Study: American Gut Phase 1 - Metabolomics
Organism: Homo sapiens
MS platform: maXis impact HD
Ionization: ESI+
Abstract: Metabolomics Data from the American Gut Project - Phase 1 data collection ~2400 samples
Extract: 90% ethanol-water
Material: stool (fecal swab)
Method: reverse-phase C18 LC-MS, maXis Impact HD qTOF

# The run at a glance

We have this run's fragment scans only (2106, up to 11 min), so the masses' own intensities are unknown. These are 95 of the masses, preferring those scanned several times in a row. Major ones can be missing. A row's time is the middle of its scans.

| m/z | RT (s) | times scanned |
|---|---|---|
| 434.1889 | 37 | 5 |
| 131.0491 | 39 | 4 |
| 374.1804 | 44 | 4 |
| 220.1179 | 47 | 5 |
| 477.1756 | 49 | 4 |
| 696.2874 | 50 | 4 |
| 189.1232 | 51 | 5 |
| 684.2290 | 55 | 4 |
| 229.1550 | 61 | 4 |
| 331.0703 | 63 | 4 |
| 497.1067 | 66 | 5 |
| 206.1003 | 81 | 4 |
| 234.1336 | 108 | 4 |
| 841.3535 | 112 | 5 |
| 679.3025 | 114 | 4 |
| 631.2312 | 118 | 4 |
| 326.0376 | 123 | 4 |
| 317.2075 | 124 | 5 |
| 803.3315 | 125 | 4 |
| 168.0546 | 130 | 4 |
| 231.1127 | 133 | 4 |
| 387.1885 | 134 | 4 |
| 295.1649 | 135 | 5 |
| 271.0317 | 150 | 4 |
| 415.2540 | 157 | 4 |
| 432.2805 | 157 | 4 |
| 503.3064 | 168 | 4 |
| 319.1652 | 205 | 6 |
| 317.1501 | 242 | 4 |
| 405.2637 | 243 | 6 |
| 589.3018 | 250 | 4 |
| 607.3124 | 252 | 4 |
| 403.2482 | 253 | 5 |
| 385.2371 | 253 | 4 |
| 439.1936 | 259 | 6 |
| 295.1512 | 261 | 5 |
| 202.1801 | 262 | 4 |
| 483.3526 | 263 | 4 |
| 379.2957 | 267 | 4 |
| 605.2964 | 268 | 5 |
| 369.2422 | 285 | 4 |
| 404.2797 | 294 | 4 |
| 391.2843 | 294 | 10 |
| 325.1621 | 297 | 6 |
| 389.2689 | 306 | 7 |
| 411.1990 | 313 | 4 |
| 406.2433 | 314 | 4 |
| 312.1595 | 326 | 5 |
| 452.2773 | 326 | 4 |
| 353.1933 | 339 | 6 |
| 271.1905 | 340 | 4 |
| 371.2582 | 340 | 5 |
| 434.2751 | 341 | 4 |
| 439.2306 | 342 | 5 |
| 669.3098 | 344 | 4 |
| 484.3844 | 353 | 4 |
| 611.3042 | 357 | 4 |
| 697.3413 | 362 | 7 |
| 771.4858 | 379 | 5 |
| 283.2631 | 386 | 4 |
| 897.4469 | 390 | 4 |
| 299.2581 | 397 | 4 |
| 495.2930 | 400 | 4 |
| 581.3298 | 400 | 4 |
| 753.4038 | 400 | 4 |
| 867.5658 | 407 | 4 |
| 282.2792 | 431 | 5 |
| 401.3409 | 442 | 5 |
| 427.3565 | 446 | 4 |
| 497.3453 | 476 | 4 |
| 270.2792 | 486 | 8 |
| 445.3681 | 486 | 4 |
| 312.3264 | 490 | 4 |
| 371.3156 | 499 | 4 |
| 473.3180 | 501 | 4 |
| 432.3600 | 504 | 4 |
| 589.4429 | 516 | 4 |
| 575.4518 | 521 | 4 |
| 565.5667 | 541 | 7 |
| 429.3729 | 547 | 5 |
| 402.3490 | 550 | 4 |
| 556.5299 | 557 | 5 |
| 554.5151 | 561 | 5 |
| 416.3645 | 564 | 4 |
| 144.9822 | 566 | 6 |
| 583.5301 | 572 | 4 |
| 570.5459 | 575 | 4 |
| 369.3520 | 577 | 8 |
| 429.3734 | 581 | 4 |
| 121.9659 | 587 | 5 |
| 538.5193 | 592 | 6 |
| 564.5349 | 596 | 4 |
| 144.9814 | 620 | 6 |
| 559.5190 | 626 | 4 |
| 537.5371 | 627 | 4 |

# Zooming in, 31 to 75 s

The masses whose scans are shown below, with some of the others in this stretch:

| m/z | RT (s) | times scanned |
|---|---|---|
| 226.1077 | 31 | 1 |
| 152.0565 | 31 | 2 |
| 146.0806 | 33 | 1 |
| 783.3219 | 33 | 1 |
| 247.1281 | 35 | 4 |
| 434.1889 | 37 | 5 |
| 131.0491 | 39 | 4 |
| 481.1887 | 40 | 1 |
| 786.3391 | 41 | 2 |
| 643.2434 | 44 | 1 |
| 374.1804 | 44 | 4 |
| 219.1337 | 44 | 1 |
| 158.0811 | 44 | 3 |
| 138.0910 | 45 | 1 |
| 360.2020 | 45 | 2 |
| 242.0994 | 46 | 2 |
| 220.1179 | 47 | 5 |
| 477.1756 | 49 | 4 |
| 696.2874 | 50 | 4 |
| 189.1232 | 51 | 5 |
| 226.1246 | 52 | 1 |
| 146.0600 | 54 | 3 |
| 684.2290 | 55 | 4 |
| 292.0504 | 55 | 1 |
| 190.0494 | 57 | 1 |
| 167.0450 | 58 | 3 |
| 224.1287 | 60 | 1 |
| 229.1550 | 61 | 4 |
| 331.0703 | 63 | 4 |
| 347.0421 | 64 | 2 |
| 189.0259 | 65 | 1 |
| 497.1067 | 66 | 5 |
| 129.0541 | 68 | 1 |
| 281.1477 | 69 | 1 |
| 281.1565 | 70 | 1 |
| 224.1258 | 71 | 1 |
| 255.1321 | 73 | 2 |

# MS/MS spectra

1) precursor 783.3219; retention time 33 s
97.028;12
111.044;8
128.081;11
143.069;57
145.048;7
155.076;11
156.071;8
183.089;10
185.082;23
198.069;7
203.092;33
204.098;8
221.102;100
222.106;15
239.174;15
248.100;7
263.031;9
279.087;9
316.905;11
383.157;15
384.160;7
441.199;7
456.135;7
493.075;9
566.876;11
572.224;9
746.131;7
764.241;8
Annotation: Fragments with one fitting formula: 128.081 C5H10N3O+, 111.044 C6H7O2+.

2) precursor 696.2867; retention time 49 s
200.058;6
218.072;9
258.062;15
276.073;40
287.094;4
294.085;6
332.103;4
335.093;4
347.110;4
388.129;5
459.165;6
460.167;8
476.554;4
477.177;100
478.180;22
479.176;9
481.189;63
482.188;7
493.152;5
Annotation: Ion formula probably C33H46NO15+.

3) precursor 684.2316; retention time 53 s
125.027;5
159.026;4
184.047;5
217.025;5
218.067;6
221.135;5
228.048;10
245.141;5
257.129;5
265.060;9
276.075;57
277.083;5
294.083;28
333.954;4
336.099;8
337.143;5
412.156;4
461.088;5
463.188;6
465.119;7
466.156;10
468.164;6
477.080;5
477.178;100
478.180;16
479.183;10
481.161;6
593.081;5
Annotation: Formula candidates: C38H35N3NaO8+ 0.31.

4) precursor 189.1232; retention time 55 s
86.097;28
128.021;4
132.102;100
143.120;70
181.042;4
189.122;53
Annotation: C8H17N2O3+; most likely C8H16N2O3 as [M+H]+. No structure assigned. This scan alone may not settle the call.
Peaks:
132.102: C6H14NO2+ loss of C2H3NO
189.122: C8H17N2O3+ precursor
Possible structures for C8H16N2O3 [M+H]+ (probability):
0.15 Gly-Ile, CCC(C)C(NC(=O)CN)C(=O)O
0.85 none of these

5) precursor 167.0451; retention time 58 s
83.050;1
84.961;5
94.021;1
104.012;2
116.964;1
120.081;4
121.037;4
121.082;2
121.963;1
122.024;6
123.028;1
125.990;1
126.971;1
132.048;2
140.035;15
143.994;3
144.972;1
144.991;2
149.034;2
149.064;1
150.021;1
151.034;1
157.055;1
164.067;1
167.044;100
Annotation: [M+H]+ of C7H6N2O3; best candidate, uncertain: 6-carbamoylpyridine-2-carboxylic acid, NC(=O)c1cccc(C(=O)O)n1. Likely class: Pyridines and derivatives. This scan alone may not settle the call.
Peaks:
83.050: C5H7O+ loss of C2N2O2
122.024: C6H4NO2+ loss of CH3NO
140.035: C6H6NO3+ loss of HCN
149.034: C7H5N2O2+ loss of H2O
167.044: C7H7N2O3+ precursor
Possible structures for C7H6N2O3 [M+H]+ (probability):
0.66 6-carbamoylpyridine-2-carboxylic acid, NC(=O)c1cccc(C(=O)O)n1
0.34 none of these

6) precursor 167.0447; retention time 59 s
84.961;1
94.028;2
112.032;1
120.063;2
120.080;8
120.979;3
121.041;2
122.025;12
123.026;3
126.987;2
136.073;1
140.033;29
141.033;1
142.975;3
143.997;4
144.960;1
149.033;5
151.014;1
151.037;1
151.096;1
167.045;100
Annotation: Ion formula C7H7N2O3+; adduct and structure open. This scan alone may not settle the call.

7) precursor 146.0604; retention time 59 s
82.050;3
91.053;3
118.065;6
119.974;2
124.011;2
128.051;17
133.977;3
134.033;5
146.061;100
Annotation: Ion formula C9H8NO+; adduct and structure open. This scan alone may not settle the call.

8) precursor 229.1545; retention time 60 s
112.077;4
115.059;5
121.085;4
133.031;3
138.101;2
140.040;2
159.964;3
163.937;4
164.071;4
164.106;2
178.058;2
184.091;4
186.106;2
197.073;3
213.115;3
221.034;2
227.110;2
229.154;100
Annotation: Ion formula probably C11H21N2O3+. This scan alone may not settle the call.

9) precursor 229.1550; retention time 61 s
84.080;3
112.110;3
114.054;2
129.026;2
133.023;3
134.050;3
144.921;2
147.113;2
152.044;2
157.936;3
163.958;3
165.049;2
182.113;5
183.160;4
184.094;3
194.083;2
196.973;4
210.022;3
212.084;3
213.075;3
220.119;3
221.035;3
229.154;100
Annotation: Ion formula probably C11H21N2O3+. This scan alone may not settle the call.

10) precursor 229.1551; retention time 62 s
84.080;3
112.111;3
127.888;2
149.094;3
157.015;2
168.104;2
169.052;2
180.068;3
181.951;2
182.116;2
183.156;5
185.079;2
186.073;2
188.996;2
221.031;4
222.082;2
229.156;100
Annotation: Ion formula probably C11H21N2O3+. This scan alone may not settle the call.

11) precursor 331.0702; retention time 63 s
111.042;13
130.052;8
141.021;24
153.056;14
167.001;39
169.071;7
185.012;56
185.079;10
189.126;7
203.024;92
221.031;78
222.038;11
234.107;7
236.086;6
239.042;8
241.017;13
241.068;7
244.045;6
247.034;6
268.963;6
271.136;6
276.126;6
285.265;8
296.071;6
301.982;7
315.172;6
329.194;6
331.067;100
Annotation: Formula candidates: C11H15N4O6S+ 0.38. Precursor loses C6H10O4 to 185.012.

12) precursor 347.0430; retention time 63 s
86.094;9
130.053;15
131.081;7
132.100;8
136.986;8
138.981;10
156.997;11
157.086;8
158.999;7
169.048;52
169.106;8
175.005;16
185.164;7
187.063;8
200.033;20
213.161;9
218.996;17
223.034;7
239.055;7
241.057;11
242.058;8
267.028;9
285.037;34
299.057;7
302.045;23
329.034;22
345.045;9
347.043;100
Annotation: Fragments with one fitting formula: 157.086 C8H13O3+, 131.081 C5H11N2O2+.

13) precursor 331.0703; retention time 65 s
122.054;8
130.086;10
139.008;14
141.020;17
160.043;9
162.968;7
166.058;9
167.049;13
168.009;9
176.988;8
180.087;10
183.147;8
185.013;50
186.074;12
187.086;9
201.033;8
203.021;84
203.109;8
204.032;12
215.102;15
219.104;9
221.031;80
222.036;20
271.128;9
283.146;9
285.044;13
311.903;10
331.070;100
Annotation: Formula candidates: C11H15N4O6S+ 0.15. Precursor loses C6H10O4 to 185.013. Fragments with one fitting formula: 130.086 C6H12NO2+.

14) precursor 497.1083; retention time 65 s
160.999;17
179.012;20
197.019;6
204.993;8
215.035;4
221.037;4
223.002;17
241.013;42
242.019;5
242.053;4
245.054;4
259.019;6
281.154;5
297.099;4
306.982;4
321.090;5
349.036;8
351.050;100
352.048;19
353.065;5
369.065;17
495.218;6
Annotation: Precursor loses C6H10O4 to 351.050.

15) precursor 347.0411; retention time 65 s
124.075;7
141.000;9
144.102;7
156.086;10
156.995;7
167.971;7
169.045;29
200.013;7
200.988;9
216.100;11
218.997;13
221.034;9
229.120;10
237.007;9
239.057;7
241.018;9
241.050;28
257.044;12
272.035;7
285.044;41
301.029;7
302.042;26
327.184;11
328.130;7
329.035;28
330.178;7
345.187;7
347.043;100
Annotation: Fragments with one fitting formula: 144.102 C7H14NO2+, 124.075 C7H10NO+.

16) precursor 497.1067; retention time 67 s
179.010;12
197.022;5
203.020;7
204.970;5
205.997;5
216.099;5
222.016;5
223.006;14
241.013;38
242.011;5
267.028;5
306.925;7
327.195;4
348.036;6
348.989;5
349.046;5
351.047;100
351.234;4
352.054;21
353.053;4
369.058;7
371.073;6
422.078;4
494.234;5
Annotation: Formula candidates: C19H22N4O10P+ 0.29.

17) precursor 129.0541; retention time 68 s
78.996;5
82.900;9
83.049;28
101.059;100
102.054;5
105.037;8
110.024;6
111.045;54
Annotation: Ion formula probably C6H9O3+. This scan alone may not settle the call.
Peaks:
83.049: C5H7O+ loss of CH2O2
101.059: C5H9O2+ loss of CO
111.045: C6H7O2+ loss of H2O

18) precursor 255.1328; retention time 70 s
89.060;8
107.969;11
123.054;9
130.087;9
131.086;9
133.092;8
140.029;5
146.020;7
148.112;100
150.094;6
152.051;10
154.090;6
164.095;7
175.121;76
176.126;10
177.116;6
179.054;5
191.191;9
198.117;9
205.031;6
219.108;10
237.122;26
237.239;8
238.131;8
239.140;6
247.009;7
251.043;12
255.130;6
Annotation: [M+H]+ of C12H18N2O4; a weak lead is pyrraline, NC(CCCCn1c(C=O)ccc1CO)C(=O)O or something close to it. This scan alone may not settle the call.
Peaks:
89.060: C4H9O2+
123.054: C6H7N2O+
130.087: C6H12NO2+
131.086: C10H11+
148.112: C10H14N+
237.122: C12H17N2O3+ loss of H2O
Possible structures for C12H18N2O4 [M+H]+ (probability):
0.34 pyrraline, NC(CCCCn1c(C=O)ccc1CO)C(=O)O
0.66 none of these

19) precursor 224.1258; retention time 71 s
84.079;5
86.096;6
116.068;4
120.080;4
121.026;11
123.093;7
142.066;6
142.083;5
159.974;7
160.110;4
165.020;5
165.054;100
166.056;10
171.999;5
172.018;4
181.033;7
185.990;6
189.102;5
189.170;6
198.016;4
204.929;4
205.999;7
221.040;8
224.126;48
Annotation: Ion formula probably C10H19NNaO3+. Another ion of the same compound would help confirm this. Some main peaks are unassigned, so the spectrum may be mixed.

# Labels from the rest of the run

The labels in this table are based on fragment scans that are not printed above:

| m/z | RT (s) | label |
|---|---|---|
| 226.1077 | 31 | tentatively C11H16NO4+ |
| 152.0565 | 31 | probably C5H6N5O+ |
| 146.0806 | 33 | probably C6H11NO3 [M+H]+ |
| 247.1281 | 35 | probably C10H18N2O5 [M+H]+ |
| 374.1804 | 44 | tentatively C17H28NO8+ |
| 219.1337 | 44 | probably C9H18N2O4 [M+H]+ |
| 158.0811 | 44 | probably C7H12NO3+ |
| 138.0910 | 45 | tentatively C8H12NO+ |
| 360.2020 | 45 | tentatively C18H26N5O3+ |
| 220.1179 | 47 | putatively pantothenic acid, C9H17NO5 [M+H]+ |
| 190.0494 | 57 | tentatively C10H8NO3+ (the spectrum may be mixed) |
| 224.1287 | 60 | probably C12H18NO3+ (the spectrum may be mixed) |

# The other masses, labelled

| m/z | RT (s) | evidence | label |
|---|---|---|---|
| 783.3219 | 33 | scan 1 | no label |
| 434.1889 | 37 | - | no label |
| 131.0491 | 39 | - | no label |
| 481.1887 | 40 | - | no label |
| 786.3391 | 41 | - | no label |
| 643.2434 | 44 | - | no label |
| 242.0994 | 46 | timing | probably [M+Na]+ of the molecule that gives 220.1179 (putatively pantothenic acid) |
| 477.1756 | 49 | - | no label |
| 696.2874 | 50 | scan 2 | tentatively C33H46NO15+ |
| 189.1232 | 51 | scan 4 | probably C8H16N2O3 [M+H]+ |
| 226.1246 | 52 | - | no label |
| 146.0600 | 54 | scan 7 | probably C9H8NO+ |
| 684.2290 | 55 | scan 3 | no label |
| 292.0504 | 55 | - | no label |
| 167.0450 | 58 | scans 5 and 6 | tentatively 6-carbamoylpyridine-2-carboxylic acid, C7H6N2O3 [M+H]+ |
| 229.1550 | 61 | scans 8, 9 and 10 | tentatively C11H21N2O3+ |
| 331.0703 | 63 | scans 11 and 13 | no label |
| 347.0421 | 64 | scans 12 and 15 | no label |
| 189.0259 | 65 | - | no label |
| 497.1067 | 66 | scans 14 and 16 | no label |
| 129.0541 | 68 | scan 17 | tentatively C6H9O3+ |
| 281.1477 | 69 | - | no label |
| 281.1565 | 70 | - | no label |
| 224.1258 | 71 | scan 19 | tentatively C10H19NNaO3+ (the spectrum may be mixed) |
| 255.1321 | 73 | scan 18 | tentatively pyrraline or an isomer, C12H18N2O4 [M+H]+ |

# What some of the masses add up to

- At 47 s, 2 masses probably come from one molecule, putatively pantothenic acid (C9H17NO5): 220.1179 [M+H]+ and 242.0994 [M+Na]+.